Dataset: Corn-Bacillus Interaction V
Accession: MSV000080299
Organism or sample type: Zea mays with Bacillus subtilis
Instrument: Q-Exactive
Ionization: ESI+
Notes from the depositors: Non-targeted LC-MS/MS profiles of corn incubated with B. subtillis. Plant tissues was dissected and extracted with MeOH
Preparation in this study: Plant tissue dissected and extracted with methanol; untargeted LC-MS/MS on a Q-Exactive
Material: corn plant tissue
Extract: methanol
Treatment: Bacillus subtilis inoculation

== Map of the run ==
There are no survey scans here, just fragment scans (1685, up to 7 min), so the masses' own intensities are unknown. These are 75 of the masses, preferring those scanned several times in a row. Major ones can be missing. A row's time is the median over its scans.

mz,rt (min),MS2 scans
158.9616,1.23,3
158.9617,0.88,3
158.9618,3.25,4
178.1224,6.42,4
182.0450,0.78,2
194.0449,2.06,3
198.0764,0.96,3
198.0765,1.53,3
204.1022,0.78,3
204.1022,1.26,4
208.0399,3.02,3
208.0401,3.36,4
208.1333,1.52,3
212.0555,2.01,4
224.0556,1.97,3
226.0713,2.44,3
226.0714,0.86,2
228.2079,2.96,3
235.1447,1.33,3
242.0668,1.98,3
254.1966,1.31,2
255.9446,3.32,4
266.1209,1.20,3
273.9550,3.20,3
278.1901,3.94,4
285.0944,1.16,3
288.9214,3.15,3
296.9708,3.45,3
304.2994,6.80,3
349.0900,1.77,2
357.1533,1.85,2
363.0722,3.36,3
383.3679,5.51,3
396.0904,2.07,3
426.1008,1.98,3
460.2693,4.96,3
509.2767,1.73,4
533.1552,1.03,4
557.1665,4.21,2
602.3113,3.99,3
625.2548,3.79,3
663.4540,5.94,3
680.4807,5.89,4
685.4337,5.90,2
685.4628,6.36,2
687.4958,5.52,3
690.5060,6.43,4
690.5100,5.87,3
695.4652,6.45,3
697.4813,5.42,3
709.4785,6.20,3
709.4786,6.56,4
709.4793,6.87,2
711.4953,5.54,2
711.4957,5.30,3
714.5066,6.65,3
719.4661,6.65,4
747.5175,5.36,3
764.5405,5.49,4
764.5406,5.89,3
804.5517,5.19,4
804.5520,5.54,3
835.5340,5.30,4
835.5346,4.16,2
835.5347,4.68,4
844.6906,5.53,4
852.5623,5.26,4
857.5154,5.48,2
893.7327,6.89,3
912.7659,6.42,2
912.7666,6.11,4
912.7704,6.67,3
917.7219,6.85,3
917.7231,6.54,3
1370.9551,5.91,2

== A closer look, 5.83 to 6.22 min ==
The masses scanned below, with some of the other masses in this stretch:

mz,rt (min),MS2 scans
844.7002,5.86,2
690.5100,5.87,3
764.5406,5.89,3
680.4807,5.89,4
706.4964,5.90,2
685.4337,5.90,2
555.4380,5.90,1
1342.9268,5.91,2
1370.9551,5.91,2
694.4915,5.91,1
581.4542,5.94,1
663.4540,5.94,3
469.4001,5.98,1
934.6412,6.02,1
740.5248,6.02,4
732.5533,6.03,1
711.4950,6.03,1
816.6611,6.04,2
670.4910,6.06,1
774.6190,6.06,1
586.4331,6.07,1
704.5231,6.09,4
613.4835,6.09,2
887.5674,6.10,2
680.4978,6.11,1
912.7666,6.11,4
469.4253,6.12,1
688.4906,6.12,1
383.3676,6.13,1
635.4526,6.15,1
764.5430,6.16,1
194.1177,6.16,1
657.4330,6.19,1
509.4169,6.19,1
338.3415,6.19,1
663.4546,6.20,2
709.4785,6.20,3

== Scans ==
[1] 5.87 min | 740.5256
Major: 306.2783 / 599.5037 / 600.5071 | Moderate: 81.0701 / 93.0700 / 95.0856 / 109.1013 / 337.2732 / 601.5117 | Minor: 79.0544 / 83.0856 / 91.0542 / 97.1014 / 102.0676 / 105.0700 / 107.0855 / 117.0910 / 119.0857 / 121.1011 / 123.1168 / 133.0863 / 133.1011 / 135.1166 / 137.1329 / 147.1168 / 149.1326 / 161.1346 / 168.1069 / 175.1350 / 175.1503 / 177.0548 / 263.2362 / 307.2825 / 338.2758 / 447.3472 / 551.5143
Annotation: PE 36:4, C41H74NO8P, [M+H]+; phosphatidylethanolamine by its class-specific fragments.
Assigned peaks:
- 79.0544: C6H7+
- 81.0701: C6H9+
- 83.0856: C6H11+
- 91.0542: C7H7+
- 93.0700: C7H9+
- 95.0856: C7H11+
- 97.1014: C7H13+
- 105.0700: C8H9+
- 107.0855: C8H11+
- 109.1013: C8H13+
- 117.0910: C6H13O2+
- 119.0857: C9H11+
- 121.1011: C9H13+
- 123.1168: C9H15+
- 133.1011: C10H13+
- 135.1166: C10H15+
- 137.1329: C10H17+
- 147.1168: C11H15+
- 177.0548: C10H9O3+
- 263.2362: C18H31O+
- 306.2783: C20H36NO+
- 337.2732: C21H37O3+
- 447.3472: C28H47O4+
- 599.5037: C39H67O4+ loss of C2H8NO4P

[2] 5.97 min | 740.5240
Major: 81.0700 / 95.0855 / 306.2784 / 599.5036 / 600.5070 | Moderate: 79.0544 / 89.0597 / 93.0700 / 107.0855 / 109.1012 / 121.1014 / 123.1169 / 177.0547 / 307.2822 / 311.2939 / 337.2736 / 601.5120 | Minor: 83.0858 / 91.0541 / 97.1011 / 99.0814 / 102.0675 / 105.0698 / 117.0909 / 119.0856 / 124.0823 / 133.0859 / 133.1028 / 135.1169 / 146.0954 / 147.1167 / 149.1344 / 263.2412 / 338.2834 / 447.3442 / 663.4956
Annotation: Lipid: PE 36:4 (C41H74NO8P, [M+H]+).
Assigned peaks:
- 79.0544: C6H7+
- 81.0700: C6H9+
- 83.0858: C6H11+
- 91.0541: C7H7+
- 93.0700: C7H9+
- 95.0855: C7H11+
- 97.1011: C7H13+
- 99.0814: C6H11O+
- 105.0698: C8H9+
- 107.0855: C8H11+
- 109.1012: C8H13+
- 117.0909: C6H13O2+
- 119.0856: C9H11+
- 121.1014: C9H13+
- 123.1169: C9H15+
- 135.1169: C10H15+
- 147.1167: C11H15+
- 177.0547: C10H9O3+
- 306.2784: C20H36NO+
- 311.2939: C20H39O2+
- 337.2736: C21H37O3+
- 447.3442: C28H47O4+
- 599.5036: C39H67O4+ loss of C2H8NO4P
- 663.4956: C36H72O8P+ loss of C5H3N

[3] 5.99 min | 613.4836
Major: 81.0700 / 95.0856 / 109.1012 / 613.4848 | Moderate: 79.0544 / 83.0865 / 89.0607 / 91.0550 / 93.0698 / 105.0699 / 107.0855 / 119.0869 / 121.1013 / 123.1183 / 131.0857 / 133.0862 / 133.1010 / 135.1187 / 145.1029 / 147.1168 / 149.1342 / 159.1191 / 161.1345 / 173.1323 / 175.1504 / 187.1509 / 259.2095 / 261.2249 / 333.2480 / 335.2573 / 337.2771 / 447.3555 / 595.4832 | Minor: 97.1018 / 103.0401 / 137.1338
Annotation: Ion C39H65O5+, likely [M+H]+ of C39H64O5; structure open. Estimated probability 0.94. Class: Glycerolipids.
Assigned peaks:
- 79.0544: C6H7+
- 81.0700: C6H9+
- 83.0865: C6H11+
- 91.0550: C7H7+
- 93.0698: C7H9+
- 95.0856: C7H11+
- 97.1018: C7H13+
- 105.0699: C8H9+
- 107.0855: C8H11+
- 109.1012: C8H13+
- 121.1013: C9H13+
- 131.0857: C10H11+
- 133.1010: C10H13+
- 147.1168: C11H15+
- 173.1323: C13H17+
- 335.2573: C21H35O3+
- 613.4848: precursor

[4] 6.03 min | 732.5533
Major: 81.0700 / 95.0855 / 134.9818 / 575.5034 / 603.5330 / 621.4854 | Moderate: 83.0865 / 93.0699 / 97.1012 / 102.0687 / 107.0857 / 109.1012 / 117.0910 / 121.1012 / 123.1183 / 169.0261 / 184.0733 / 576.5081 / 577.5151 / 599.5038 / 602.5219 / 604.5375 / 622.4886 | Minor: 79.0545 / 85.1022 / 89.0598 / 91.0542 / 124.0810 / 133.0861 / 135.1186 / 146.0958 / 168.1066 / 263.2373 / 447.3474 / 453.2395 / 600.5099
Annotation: Tentative composition C40H79NO8P+. Estimated probability 0.76.
Assigned peaks:
- 79.0545: C6H7+
- 81.0700: C6H9+
- 83.0865: C6H11+
- 85.1022: C6H13+
- 91.0542: C7H7+
- 93.0699: C7H9+
- 95.0855: C7H11+
- 97.1012: C7H13+
- 107.0857: C8H11+
- 109.1012: C8H13+
- 117.0910: C6H13O2+
- 121.1012: C9H13+
- 146.0958: C10H12N+
- 169.0261: C4H10O5P+
- 184.0733: C5H15NO4P+
- 263.2373: C18H31O+
- 575.5034: C37H67O4+
- 576.5081: C33H71NO4P+ loss of C7H8O4
- 599.5038: C39H67O4+
- 603.5330: C39H71O4+
- 621.4854: C34H70O7P+ loss of C6H9NO

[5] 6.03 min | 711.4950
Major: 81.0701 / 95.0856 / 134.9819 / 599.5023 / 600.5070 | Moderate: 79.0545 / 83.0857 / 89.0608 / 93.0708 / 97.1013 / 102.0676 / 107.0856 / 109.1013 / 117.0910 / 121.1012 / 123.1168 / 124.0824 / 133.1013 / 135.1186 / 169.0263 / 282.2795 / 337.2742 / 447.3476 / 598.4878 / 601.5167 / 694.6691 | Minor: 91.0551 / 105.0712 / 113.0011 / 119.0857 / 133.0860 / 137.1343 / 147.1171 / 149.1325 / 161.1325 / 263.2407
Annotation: [M+H]+ of C40H71O8P; probably CCCCCC=CCC=CCCCCCCCC(=O)OCC(COP(=O)(O)OC)OC(=O)CCCCCCCC=CCC=CCCCCC or a near isomer. Estimated probability 0.76.
Ranked candidates for C40H71O8P [M+H]+:
- CCCCCC=CCC=CCCCCCCCC(=O)OCC(COP(=O)(O)OC)OC(=O)CCCCCCCC=CCC=CCCCCC (22%)
- other (78%)
Assigned peaks:
- 79.0545: C6H7+
- 81.0701: C6H9+
- 83.0857: C6H11+
- 91.0551: C7H7+
- 93.0708: C7H9+
- 95.0856: C7H11+
- 97.1013: C7H13+
- 107.0856: C8H11+
- 109.1013: C8H13+
- 117.0910: C6H13O2+
- 119.0857: C9H11+
- 121.1012: C9H13+
- 123.1168: C9H15+
- 133.1013: C10H13+
- 147.1171: C11H15+
- 149.1325: C11H17+
- 161.1325: C12H17+
- 169.0263: C4H10O5P+
- 337.2742: C21H37O3+
- 447.3476: C28H47O4+
- 599.5023: C39H67O4+ loss of CH5O4P
- 601.5167: C39H69O4+ loss of CH3O4P

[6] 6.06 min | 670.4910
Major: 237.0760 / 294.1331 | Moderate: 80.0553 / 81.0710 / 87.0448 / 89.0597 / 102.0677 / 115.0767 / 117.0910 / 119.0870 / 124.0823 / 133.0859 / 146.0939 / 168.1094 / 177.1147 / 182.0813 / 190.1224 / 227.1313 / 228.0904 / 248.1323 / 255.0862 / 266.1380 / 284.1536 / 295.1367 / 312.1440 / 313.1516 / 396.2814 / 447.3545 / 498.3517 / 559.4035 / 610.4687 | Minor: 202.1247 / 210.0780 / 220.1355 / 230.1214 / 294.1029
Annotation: Neutral losses: C2H4O2 to 610.4687. Small ions: 89.0597 C4H9O2+, 87.0448 C4H7O2+.

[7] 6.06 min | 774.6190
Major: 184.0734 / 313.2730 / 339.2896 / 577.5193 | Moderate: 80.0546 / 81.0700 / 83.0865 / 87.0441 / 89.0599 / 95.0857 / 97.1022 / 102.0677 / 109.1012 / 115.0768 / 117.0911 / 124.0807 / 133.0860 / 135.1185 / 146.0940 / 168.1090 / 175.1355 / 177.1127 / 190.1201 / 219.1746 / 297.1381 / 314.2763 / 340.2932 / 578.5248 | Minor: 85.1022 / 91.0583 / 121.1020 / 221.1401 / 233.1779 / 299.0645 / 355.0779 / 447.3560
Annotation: Small ions: 121.1020 C9H13+, 109.1012 C8H13+, 97.1022 C7H13+, 95.0857 C7H11+, 89.0599 C4H9O2+, 87.0441 C4H7O2+, 85.1022 C6H13+, 83.0865 C6H11+, 81.0700 C6H9+.

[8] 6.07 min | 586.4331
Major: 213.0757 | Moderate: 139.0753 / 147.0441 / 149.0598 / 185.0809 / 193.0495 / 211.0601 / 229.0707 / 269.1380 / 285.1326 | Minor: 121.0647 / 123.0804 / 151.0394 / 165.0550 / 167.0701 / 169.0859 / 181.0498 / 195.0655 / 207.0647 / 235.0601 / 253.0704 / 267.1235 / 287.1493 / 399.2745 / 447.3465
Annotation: Tentative composition C32H60NO8+. Estimated probability 0.59.
Assigned peaks:
- 121.0647: C8H9O+
- 123.0804: C8H11O+
- 139.0753: C8H11O2+
- 147.0441: C9H7O2+
- 149.0598: C9H9O2+
- 165.0550: C9H9O3+
- 167.0701: C9H11O3+
- 169.0859: C9H13O3+
- 181.0498: C9H9O4+
- 185.0809: C9H13O4+
- 193.0495: C10H9O4+
- 195.0655: C10H11O4+
- 211.0601: C10H11O5+
- 213.0757: C10H13O5+
- 229.0707: C10H13O6+
- 253.0704: C12H13O6+
- 267.1235: C14H19O5+
- 269.1380: C14H21O5+
- 285.1326: C14H21O6+
- 399.2745: C22H39O6+ loss of C10H21NO2

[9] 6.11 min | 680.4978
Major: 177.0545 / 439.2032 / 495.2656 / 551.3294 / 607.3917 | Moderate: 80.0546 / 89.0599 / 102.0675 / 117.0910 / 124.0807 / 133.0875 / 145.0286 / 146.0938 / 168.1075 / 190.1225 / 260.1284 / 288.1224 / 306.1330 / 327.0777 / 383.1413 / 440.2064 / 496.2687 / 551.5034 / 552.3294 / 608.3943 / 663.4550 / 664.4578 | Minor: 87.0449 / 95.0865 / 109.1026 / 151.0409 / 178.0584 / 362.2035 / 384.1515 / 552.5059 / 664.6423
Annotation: Small ions: 95.0865 C7H11+, 89.0599 C4H9O2+, 87.0449 C4H7O2+.

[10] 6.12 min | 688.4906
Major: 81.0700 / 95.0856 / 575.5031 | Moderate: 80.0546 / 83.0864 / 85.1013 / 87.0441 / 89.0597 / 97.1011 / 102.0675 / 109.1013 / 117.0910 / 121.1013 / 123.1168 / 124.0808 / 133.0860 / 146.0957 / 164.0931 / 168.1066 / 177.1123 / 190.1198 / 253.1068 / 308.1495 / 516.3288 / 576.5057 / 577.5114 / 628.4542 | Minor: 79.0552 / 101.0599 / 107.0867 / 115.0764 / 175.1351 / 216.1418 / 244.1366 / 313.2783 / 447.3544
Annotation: Tentative composition C37H71NO8P+. Estimated probability 0.89. Class: Glycerophospholipids. This scan alone may not settle the call.
Assigned peaks:
- 79.0552: C6H7+
- 81.0700: C6H9+
- 83.0864: C6H11+
- 85.1013: C6H13+
- 87.0441: C4H7O2+
- 95.0856: C7H11+
- 97.1011: C7H13+
- 101.0599: C5H9O2+
- 109.1013: C8H13+
- 115.0764: C6H11O2+
- 117.0910: C6H13O2+
- 121.1013: C9H13+
- 123.1168: C9H15+
- 146.0957: C10H12N+
- 253.1068: C13H17O5+
- 308.1495: C16H22NO5+

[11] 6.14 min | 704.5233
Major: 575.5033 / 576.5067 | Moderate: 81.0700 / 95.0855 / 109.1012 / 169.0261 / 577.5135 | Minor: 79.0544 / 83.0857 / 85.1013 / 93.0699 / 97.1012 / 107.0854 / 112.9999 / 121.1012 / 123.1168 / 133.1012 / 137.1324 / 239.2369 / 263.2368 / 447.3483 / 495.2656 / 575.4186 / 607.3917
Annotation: Tentatively CCCCC=CCC=CCCCCCCCC(=O)OC(COC(=O)CCCCCCCCCCCCCCCC)COP(=O)(O)OC or a related isomer (C38H71O8P, [M+NH4]+). Estimated probability 0.52. Class: Glycerophospholipids.
Assigned peaks:
- 79.0544: C6H7+
- 81.0700: C6H9+
- 83.0857: C6H11+
- 85.1013: C6H13+
- 93.0699: C7H9+
- 95.0855: C7H11+
- 97.1012: C7H13+
- 109.1012: C8H13+
- 121.1012: C9H13+
- 123.1168: C9H15+
- 169.0261: C4H10O5P+
- 239.2369: C16H31O+
- 575.5033: C37H67O4+

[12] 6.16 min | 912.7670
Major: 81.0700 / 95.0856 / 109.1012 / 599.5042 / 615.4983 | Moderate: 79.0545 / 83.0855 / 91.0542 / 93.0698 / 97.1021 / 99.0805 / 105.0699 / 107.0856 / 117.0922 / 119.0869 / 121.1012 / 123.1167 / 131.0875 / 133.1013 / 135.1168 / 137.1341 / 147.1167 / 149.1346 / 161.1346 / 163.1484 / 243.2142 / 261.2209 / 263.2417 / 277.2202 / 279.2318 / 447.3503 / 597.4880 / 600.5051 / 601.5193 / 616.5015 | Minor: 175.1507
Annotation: Tentative composition C57H102NO7+.
Assigned peaks:
- 79.0545: C6H7+
- 81.0700: C6H9+
- 83.0855: C6H11+
- 91.0542: C7H7+
- 93.0698: C7H9+
- 95.0856: C7H11+
- 97.1021: C7H13+
- 99.0805: C6H11O+
- 105.0699: C8H9+
- 107.0856: C8H11+
- 109.1012: C8H13+
- 121.1012: C9H13+
- 123.1167: C9H15+
- 133.1013: C10H13+
- 135.1168: C10H15+
- 147.1167: C11H15+
- 163.1484: C12H19+
- 261.2209: C18H29O+
- 279.2318: C18H31O2+
- 447.3503: C31H45NO+•
- 597.4880: C39H65O4+
- 599.5042: C39H67O4+
- 601.5193: C39H69O4+
- 615.4983: C39H67O5+

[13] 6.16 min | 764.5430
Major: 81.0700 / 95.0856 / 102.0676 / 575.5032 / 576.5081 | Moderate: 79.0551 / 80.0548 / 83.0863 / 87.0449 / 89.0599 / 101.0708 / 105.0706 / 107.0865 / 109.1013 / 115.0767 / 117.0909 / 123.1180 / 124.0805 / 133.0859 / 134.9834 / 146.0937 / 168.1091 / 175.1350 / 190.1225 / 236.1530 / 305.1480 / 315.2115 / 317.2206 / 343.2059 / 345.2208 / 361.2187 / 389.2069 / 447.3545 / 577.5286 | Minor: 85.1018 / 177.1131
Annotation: Tentative composition C40H79NO10P+. Estimated probability 0.80. Class: Glycerophospholipids.
Assigned peaks:
- 79.0551: C6H7+
- 81.0700: C6H9+
- 83.0863: C6H11+
- 85.1018: C6H13+
- 87.0449: C4H7O2+
- 95.0856: C7H11+
- 105.0706: C8H9+
- 107.0865: C8H11+
- 109.1013: C8H13+
- 117.0909: C6H13O2+
- 134.9834: C3H4O4P+
- 175.1350: C12H17N+•
- 190.1225: C12H16NO+
- 315.2115: C24H27+
- 343.2059: C25H27O+
- 361.2187: C25H29O2+
- 389.2069: C19H34O6P+
- 575.5032: C37H67O4+
- 577.5286: C34H74O4P+ loss of C6H5NO6

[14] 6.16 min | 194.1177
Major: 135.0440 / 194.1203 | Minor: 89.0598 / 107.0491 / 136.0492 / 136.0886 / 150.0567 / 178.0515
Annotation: Neutral losses: C3H9N to 135.0440. Candidate ion formulas, none certain: C11H16NO2+ 0.63. The first would be C11H15NO2 as [M+H]+. Under C11H16NO2+: fragments: 135.0440 C8H7O2+, 107.0491 C7H7O+.

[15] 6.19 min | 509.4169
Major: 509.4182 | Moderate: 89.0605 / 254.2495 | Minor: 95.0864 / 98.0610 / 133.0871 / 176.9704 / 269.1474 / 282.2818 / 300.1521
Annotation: Tentative composition C29H58NaO5+. This ion alone may not settle the call.

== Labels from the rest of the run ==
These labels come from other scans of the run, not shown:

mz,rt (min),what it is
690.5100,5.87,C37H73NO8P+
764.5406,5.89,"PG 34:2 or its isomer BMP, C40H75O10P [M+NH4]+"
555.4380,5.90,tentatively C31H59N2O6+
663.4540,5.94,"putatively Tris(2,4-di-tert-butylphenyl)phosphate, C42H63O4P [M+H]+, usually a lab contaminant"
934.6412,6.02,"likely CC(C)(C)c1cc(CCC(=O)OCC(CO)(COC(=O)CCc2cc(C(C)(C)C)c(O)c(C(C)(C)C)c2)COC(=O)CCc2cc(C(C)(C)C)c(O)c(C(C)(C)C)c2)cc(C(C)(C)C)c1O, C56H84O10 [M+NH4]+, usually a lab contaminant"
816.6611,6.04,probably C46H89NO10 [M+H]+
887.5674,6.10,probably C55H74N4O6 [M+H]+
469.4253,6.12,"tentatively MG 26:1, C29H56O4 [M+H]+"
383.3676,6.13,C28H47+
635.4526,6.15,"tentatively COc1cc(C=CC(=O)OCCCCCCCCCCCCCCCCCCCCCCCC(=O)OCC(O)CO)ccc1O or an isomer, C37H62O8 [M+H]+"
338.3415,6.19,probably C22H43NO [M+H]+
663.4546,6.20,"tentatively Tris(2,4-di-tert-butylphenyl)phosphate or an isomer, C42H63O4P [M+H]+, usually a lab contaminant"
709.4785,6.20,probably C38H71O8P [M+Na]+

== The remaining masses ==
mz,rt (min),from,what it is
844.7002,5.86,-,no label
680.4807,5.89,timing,"probably [M+NH4]+ of the molecule that gives 663.4540 (putatively Tris(2,4-di-tert-butylphenyl)phosphate), usually a lab contaminant"
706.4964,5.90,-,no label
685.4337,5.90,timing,"probably [M+Na]+ of the molecule that gives 663.4540 (putatively Tris(2,4-di-tert-butylphenyl)phosphate), usually a lab contaminant"
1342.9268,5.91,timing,"probably [2M+NH4]+ of the molecule that gives 663.4540 (putatively Tris(2,4-di-tert-butylphenyl)phosphate), usually a lab contaminant"
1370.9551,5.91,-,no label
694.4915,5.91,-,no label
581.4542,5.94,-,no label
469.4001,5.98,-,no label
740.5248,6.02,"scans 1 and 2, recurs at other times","PE 36:4, C41H74NO8P [M+H]+ (perhaps background, or a peak's tail)"
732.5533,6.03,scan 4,tentatively C40H79NO8P+
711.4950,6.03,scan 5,"likely CCCCCC=CCC=CCCCCCCCC(=O)OCC(COP(=O)(O)OC)OC(=O)CCCCCCCC=CCC=CCCCCC or an isomer, C40H71O8P [M+H]+"
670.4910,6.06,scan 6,no label
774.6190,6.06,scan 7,no label
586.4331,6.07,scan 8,tentatively C32H60NO8+
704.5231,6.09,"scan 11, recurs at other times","tentatively CCCCC=CCC=CCCCCCCCC(=O)OC(COC(=O)CCCCCCCCCCCCCCCC)COP(=O)(O)OC or an isomer, C38H71O8P [M+NH4]+ (perhaps background, or a peak's tail)"
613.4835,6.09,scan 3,probably C39H64O5 [M+H]+
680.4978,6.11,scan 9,no label
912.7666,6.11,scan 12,tentatively C57H102NO7+
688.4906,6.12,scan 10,tentatively C37H71NO8P+
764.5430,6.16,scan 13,tentatively C40H79NO10P+
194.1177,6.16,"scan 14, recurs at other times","no label (perhaps background, or a peak's tail)"
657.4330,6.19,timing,probably [M+Na]+ of the molecule that gives 635.4526 (C37H62O8)
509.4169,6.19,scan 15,tentatively C29H58NaO5+

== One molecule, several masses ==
- At 5.94 min, 4 masses probably come from one molecule, putatively Tris(2,4-di-tert-butylphenyl)phosphate (C42H63O4P), usually a lab contaminant: 663.4540 [M+H]+, 685.4337 [M+Na]+, 680.4807 [M+NH4]+ and 1342.9268 [2M+NH4]+.
- At 6.15 min, 2 masses probably come from one molecule, tentatively COc1cc(C=CC(=O)OCCCCCCCCCCCCCCCCCCCCCCCC(=O)OCC(O)CO)ccc1O or an isomer (C37H62O8): 635.4526 [M+H]+ and 657.4330 [M+Na]+.